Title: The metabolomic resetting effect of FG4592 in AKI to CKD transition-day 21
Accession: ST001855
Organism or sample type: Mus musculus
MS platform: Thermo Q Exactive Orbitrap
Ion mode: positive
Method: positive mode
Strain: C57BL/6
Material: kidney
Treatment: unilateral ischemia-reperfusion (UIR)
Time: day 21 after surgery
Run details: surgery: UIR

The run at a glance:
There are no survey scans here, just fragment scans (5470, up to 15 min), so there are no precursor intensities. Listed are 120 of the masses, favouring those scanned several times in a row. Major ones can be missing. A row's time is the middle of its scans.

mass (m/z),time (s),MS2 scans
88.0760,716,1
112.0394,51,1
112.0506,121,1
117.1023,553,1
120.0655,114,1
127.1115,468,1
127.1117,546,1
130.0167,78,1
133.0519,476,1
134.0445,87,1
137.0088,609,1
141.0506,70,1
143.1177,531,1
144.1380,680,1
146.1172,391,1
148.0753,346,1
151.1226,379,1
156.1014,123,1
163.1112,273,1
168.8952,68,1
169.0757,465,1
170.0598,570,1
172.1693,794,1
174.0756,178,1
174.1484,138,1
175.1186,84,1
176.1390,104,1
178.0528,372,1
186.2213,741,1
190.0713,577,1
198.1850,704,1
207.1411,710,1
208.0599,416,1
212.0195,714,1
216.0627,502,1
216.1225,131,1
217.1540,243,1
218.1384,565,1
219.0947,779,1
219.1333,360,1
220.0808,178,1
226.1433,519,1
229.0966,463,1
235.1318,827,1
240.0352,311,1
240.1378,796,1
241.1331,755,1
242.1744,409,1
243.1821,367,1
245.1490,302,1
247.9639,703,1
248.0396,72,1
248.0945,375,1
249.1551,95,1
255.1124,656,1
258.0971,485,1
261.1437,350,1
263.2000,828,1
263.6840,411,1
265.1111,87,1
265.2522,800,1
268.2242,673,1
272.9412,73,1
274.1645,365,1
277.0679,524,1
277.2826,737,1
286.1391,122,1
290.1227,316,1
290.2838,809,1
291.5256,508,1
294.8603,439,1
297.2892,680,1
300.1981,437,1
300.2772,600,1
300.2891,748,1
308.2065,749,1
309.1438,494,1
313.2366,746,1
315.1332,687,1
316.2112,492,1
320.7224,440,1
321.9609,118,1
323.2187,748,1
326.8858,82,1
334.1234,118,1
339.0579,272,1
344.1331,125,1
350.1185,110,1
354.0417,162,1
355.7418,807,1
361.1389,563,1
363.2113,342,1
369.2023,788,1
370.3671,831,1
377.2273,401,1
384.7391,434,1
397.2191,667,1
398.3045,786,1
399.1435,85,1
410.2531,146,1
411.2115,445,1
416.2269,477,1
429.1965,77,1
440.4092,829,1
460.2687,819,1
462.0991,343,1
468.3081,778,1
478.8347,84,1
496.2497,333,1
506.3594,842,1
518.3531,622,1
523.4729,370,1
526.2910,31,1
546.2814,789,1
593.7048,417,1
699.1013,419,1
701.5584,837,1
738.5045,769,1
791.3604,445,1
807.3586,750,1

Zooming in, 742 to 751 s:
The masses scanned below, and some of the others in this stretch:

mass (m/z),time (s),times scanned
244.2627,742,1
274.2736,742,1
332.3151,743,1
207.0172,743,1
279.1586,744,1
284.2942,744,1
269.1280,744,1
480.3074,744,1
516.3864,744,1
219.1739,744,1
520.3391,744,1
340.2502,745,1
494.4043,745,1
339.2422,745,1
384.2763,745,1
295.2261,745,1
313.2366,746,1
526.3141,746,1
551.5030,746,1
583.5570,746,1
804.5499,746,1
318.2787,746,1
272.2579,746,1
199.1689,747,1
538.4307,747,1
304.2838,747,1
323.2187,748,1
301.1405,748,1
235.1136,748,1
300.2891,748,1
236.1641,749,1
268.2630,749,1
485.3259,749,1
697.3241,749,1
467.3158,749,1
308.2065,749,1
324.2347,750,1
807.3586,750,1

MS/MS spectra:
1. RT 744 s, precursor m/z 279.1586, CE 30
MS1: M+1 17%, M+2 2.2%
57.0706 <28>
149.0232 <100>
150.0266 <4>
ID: Tentatively Dibutyl phthalate, CCCCOC(=O)c1ccccc1C(=O)OCCCC or a related isomer (C16H22O4, [M+H]+). Likely class: Benzene and substituted derivatives.
Peaks:
  57.0706 C4H9+
  149.0232 C8H5O3+

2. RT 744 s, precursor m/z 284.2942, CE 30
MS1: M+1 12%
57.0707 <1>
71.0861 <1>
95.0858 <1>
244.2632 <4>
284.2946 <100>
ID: Ion formula C18H38NO+; adduct and structure open. Possibly formed in the source.
Peaks:
  57.0707 C4H9+
  71.0861 C5H11+
  95.0858 C7H11+
  244.2632 C15H34NO+
  284.2946 C18H38NO+ (precursor)

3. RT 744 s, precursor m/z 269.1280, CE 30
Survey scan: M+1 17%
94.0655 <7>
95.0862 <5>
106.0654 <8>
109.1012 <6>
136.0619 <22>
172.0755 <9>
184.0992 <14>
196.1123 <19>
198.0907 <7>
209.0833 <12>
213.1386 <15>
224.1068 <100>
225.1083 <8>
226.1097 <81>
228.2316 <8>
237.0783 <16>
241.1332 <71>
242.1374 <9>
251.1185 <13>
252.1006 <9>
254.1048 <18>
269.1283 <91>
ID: Ion C16H17N2O2+, likely [M+H]+ of C16H16N2O2; structure open.
Peaks:
  94.0655 C6H8N+
  95.0862 C7H11+
  106.0654 C7H8N+
  109.1012 C8H13+
  172.0755 C11H10NO+
  184.0992 C12H12N2+•
  196.1123 C14H14N+
  198.0907 C13H12NO+
  209.0833 C14H11NO+•
  213.1386 C14H17N2+
  224.1068 C15H14NO+
  226.1097 C14H14N2O+•
  237.0783 C15H11NO2+•
  241.1332 C15H17N2O+
  251.1185 C16H15N2O+
  254.1048 C15H14N2O2+•
  269.1283 C16H17N2O2+ (precursor)

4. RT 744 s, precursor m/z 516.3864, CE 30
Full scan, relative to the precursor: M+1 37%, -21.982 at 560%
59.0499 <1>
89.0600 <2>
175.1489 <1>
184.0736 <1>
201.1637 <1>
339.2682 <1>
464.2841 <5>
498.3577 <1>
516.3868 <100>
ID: Ion formula C26H55NNaO7+; adduct and structure open. Another ion of the same compound would help confirm this.

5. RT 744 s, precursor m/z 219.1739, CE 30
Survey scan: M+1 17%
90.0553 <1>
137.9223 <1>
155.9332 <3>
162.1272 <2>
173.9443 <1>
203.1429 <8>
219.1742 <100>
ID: Ion formula probably C15H23O+.
Peaks:
  203.1429 C14H19O+
  219.1742 C15H23O+ (precursor)

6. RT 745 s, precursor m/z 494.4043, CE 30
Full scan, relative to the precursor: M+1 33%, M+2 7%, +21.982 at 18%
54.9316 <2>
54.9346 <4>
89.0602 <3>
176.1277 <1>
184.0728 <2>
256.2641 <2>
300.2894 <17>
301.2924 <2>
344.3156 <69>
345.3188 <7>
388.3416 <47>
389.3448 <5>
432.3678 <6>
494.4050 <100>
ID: Ion C26H56NO7+, likely [M+H]+ of C26H55NO7; structure open.
Structure candidates for C26H55NO7 [M+H]+, most likely first:
  CCCCCCCCCCCCN(CCOCCOCCO)CCOCCOCCOCCO (in silico) 0.22
  other 0.78
Peaks:
  300.2894 C18H38NO2+
  344.3156 C20H42NO3+
  388.3416 C22H46NO4+
  432.3678 C24H50NO5+
  494.4050 C26H56NO7+ (precursor)

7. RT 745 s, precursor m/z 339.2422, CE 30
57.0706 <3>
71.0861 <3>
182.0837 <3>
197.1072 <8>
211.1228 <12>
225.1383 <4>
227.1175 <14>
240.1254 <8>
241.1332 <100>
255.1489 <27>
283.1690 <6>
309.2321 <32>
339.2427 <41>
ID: Ion formula C22H31N2O+; adduct and structure open.
Peaks:
  197.1072 C13H13N2+
  211.1228 C14H15N2+
  227.1175 C14H15N2O+
  241.1332 C15H17N2O+
  255.1489 C16H19N2O+
  309.2321 C21H29N2+
  339.2427 C22H31N2O+ (precursor)

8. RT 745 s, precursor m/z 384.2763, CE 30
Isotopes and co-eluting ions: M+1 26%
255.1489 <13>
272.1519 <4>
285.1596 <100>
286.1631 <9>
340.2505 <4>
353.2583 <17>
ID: Not annotated.

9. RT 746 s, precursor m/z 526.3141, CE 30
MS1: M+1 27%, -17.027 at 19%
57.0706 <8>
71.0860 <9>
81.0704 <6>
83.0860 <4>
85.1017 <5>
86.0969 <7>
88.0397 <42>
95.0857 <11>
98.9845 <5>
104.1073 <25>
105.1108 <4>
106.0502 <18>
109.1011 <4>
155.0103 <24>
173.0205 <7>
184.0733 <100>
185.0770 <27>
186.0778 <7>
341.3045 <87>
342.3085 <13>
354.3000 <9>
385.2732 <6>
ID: A weak lead: LPS 18:0, C24H48NO9P, [M+H]+.
Peaks:
  57.0706 C4H9+
  71.0860 C5H11+
  81.0704 C6H9+
  85.1017 C6H13+
  86.0969 C5H12N+
  88.0397 C3H6NO2+
  95.0857 C7H11+
  98.9845 H4O4P+
  104.1073 C5H14NO+
  106.0502 C3H8NO3+
  109.1011 C8H13+
  155.0103 C3H8O5P+
  173.0205 C3H10O6P+
  184.0733 C5H15NO4P+
  341.3045 C21H41O3+
  354.3000 C21H40NO3+
  385.2732 C18H42O6P+

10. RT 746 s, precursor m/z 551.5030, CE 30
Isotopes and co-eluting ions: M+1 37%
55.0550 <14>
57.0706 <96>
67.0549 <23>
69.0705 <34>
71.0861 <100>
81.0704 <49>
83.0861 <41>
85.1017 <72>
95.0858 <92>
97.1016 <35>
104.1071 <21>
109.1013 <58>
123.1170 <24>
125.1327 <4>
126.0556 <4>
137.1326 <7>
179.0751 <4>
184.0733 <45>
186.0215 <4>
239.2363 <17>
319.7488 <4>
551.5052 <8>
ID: Small ions: 137.1326 C10H17+, 123.1170 C9H15+, 109.1013 C8H13+, 104.1071 C5H14NO+, 97.1016 C7H13+, 95.0858 C7H11+, 85.1017 C6H13+, 83.0861 C6H11+, 81.0704 C6H9+, 71.0861 C5H11+, 69.0705 C5H9+, 67.0549 C5H7+.

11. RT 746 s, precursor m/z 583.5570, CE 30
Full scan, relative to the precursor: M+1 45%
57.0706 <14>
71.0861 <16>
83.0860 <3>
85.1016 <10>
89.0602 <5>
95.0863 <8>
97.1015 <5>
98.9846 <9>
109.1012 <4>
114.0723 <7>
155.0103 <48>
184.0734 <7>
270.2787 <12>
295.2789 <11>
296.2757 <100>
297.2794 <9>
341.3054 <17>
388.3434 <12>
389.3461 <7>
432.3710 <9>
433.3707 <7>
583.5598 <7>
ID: Small ions: 97.1015 C7H13+, 85.1016 C6H13+, 71.0861 C5H11+.

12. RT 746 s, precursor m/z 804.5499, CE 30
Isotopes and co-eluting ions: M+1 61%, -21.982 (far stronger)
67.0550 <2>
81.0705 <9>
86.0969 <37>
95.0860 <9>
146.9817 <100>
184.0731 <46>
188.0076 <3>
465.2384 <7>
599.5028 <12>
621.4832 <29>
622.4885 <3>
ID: Ion formula probably C44H80NNaO8P+. Likely class: Glycerophospholipids.
Peaks:
  81.0705 C6H9+
  86.0969 C5H12N+
  95.0860 C7H11+
  146.9817 C2H5NaO4P+
  465.2384 C23H39NaO6P+

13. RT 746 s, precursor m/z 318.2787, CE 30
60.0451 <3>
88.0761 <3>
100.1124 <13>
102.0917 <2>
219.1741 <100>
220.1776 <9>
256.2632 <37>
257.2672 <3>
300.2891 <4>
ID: Ion formula C21H36NO+; adduct and structure open.
Peaks:
  100.1124 C6H14N+
  219.1741 C15H23O+

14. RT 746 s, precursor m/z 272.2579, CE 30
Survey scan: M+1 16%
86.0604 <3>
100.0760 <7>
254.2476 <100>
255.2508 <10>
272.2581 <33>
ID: Ion formula C16H34NO2+; adduct and structure open.
Peaks:
  100.0760 C5H10NO+
  254.2476 C16H32NO+
  272.2581 C16H34NO2+ (precursor)

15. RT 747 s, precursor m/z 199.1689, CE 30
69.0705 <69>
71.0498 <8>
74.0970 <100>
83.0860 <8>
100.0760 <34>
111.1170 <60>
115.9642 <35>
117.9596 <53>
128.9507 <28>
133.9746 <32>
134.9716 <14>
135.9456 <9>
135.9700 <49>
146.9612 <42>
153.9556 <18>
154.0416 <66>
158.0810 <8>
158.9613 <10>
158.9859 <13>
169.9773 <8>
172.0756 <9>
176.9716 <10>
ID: Ion formula probably C12H23O2+. Some main peaks are unassigned, so the spectrum may be mixed. The spectrum may be mixed.

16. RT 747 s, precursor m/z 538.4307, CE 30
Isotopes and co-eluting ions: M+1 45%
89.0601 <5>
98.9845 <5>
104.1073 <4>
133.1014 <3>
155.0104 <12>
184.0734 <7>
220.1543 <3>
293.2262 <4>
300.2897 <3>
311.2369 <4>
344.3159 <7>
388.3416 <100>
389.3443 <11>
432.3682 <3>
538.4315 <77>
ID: Ion formula probably C28H60NO8+. This spectrum alone may not be enough to confirm it.
Peaks:
  344.3159 C20H42NO3+
  388.3416 C22H46NO4+
  538.4315 C28H60NO8+ (precursor)

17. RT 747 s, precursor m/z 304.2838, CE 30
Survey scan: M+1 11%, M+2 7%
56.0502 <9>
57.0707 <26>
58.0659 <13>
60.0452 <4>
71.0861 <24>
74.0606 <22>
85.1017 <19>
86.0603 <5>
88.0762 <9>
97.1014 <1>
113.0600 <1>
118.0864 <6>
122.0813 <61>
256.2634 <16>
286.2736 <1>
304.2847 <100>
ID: Ion C17H38NO3+, likely [M+H]+ of C17H37NO3; structure open. Likely class: Organonitrogen compounds.
Structure candidates for C17H37NO3 [M+H]+, most likely first:
  N,N-bis(2-hydroxyethyl)tridecan-1-amine oxide, CCCCCCCCCCCCC[N+]([O-])(CCO)CCO 0.49
  other 0.51
Peaks:
  56.0502 C3H6N+
  57.0707 C4H9+
  58.0659 C3H8N+
  60.0452 C2H6NO+
  71.0861 C5H11+
  74.0606 C3H8NO+
  85.1017 C6H13+
  86.0603 C4H8NO+
  88.0762 C4H10NO+
  118.0864 C5H12NO2+
  122.0813 C4H12NO3+
  256.2634 C16H34NO+
  304.2847 C17H38NO3+ (precursor)

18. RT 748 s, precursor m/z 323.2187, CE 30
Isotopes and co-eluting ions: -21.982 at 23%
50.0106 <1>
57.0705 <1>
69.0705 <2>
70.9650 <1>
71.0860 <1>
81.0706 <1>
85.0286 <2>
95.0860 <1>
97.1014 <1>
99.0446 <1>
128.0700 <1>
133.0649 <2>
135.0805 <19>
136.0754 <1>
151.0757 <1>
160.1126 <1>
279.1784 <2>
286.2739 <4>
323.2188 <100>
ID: Ion formula probably C17H32NaO4+. This spectrum alone may not be enough to confirm it.
Peaks:
  57.0705 C4H9+
  69.0705 C5H9+
  71.0860 C5H11+
  81.0706 C6H9+
  85.0286 C4H5O2+
  95.0860 C7H11+
  97.1014 C7H13+
  99.0446 C5H7O2+
  133.0649 C9H9O+
  135.0805 C9H11O+
  151.0757 C9H11O2+
  323.2188 C17H32NaO4+ (precursor)

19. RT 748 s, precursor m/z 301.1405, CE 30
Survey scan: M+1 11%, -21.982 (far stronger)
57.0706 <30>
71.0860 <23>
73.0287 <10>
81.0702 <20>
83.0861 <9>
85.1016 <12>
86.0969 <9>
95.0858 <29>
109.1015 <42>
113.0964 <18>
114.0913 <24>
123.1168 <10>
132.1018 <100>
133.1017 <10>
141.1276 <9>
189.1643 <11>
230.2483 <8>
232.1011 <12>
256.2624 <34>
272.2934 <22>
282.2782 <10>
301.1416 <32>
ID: Ion formula C16H22NaO4+; adduct and structure open. Another ion of the same compound would help confirm this.

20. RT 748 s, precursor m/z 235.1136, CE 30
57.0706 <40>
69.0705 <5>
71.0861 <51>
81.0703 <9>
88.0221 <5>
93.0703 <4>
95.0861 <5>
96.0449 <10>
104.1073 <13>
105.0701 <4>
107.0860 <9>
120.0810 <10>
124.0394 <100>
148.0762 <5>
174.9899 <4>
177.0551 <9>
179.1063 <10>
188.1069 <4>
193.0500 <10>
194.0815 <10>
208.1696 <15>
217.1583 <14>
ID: Small ions: 107.0860 C8H11+, 81.0703 C6H9+, 71.0861 C5H11+, 69.0705 C5H9+.

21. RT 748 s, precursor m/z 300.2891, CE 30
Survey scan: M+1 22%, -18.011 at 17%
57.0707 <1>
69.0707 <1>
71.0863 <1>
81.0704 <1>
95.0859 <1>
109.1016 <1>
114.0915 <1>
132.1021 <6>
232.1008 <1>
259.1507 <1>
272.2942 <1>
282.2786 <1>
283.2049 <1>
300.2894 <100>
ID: Ion formula C18H38NO2+; adduct and structure open.
Peaks:
  57.0707 C4H9+
  69.0707 C5H9+
  71.0863 C5H11+
  81.0704 C6H9+
  95.0859 C7H11+
  109.1016 C8H13+
  114.0915 C6H12NO+
  132.1021 C6H14NO2+
  272.2942 C17H38NO+
  282.2786 C18H36NO+
  300.2894 C18H38NO2+ (precursor)

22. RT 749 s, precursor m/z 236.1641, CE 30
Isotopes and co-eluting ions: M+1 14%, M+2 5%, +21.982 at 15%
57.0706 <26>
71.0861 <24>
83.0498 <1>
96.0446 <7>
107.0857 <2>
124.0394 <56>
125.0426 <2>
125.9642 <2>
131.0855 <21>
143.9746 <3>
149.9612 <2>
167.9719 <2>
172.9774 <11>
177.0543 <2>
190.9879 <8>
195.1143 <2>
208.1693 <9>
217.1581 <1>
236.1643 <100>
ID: Ion formula C14H22NO2+; adduct and structure open.
Peaks:
  57.0706 C4H9+
  71.0861 C5H11+
  96.0446 C5H6NO+
  124.0394 C6H6NO2+
  131.0855 C10H11+
  208.1693 C13H22NO+
  236.1643 C14H22NO2+ (precursor)

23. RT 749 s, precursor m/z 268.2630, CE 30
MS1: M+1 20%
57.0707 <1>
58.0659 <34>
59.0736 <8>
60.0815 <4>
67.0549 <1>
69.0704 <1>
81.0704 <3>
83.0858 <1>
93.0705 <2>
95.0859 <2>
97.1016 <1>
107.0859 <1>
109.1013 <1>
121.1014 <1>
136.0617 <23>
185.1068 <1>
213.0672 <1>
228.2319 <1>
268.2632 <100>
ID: Ion formula C17H34NO+; adduct and structure open.
Peaks:
  58.0659 C3H8N+
  60.0815 C3H10N+
  81.0704 C6H9+
  93.0705 C7H9+
  95.0859 C7H11+
  268.2632 C17H34NO+ (precursor)

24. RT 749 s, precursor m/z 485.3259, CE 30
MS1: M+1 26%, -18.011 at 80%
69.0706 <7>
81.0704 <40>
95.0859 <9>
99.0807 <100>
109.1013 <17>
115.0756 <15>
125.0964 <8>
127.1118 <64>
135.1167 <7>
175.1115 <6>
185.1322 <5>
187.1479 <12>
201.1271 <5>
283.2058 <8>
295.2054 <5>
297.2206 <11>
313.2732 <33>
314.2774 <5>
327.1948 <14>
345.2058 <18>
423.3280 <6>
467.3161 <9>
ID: Ion formula C30H45O5+; adduct and structure open.
Peaks:
  69.0706 C5H9+
  81.0704 C6H9+
  95.0859 C7H11+
  99.0807 C6H11O+
  109.1013 C8H13+
  115.0756 C6H11O2+
  125.0964 C8H13O+
  127.1118 C8H15O+
  135.1167 C10H15+
  175.1115 C12H15O+
  185.1322 C14H17+
  187.1479 C14H19+
  201.1271 C14H17O+
  283.2058 C20H27O+
  295.2054 C21H27O+
  297.2206 C21H29O+
  313.2732 C19H37O3+
  327.1948 C21H27O3+
  345.2058 C21H29O4+
  467.3161 C30H43O4+

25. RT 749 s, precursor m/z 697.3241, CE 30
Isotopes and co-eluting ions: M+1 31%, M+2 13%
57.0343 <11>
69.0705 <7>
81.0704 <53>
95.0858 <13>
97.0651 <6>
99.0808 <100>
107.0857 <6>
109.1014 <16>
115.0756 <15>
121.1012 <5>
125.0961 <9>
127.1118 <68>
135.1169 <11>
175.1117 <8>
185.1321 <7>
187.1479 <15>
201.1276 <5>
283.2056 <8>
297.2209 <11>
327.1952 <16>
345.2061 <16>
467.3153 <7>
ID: Tentative formulas, best first: C31H53O17+, score 0.44; C35H53O12S+, score 0.11. Small ions: 135.1169 C10H15+, 127.1118 C8H15O+, 125.0961 C8H13O+, 121.1012 C9H13+, 115.0756 C6H11O2+, 109.1014 C8H13+, 107.0857 C8H11+, 99.0808 C6H11O+, 97.0651 C6H9O+, 95.0858 C7H11+, 81.0704 C6H9+, 69.0705 C5H9+.

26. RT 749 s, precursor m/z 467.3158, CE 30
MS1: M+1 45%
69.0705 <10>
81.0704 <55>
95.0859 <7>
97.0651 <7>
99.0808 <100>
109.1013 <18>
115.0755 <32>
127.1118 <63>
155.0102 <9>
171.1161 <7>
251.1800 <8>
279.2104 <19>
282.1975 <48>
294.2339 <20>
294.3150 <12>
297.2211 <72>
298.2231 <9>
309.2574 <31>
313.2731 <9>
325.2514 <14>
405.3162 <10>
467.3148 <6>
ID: Ion formula probably C30H43O4+.
Peaks:
  69.0705 C5H9+
  81.0704 C6H9+
  95.0859 C7H11+
  97.0651 C6H9O+
  99.0808 C6H11O+
  109.1013 C8H13+
  115.0755 C6H11O2+
  127.1118 C8H15O+
  171.1161 C13H15+
  251.1800 C19H23+
  279.2104 C21H27+
  282.1975 C20H26O+•
  294.2339 C22H30+•
  297.2211 C21H29O+
  309.2574 C23H33+
  313.2731 C19H37O3+
  405.3162 C29H41O+
  467.3148 C30H43O4+ (precursor)

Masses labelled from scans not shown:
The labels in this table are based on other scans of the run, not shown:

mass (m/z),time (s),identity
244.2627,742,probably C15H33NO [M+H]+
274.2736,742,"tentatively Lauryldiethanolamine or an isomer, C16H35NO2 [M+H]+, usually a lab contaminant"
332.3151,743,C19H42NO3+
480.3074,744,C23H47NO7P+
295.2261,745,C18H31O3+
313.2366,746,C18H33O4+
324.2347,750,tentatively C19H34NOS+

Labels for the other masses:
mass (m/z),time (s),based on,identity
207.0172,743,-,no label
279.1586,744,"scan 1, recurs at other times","tentatively Dibutyl phthalate or an isomer, C16H22O4 [M+H]+, usually a lab contaminant (perhaps background, or a peak's tail)"
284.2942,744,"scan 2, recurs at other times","C18H38NO+ (perhaps background, or a peak's tail)"
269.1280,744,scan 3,probably C16H16N2O2 [M+H]+
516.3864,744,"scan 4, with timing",probably [M+Na]+ of the molecule that gives 494.4043 (C26H55NO7)
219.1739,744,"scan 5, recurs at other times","tentatively C15H23O+ (perhaps background, or a peak's tail)"
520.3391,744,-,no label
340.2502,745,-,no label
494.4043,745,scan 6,probably C26H55NO7 [M+H]+
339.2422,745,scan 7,C22H31N2O+
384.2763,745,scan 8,no label
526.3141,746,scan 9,"tentatively LPS 18:0, C24H48NO9P [M+H]+"
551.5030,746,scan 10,no label
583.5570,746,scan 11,no label
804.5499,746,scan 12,tentatively C44H80NNaO8P+
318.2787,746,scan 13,C21H36NO+
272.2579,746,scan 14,C16H34NO2+
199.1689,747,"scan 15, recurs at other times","tentatively C12H23O2+ (the spectrum may be mixed) (perhaps background, or a peak's tail)"
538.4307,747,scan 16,tentatively C28H60NO8+
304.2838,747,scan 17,probably C17H37NO3 [M+H]+
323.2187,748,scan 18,tentatively C17H32NaO4+
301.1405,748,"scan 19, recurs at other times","probably C16H22NaO4+ (perhaps background, or a peak's tail)"
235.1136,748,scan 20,no label
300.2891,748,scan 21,C18H38NO2+
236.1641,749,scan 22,C14H22NO2+
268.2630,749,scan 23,C17H34NO+
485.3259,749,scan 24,C30H45O5+
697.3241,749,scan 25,no label
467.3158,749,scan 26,tentatively C30H43O4+
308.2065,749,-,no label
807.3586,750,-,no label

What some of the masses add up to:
- At 745 s, 2 masses probably come from one molecule, C26H55NO7: 494.4043 [M+H]+ and 516.3864 [M+Na]+.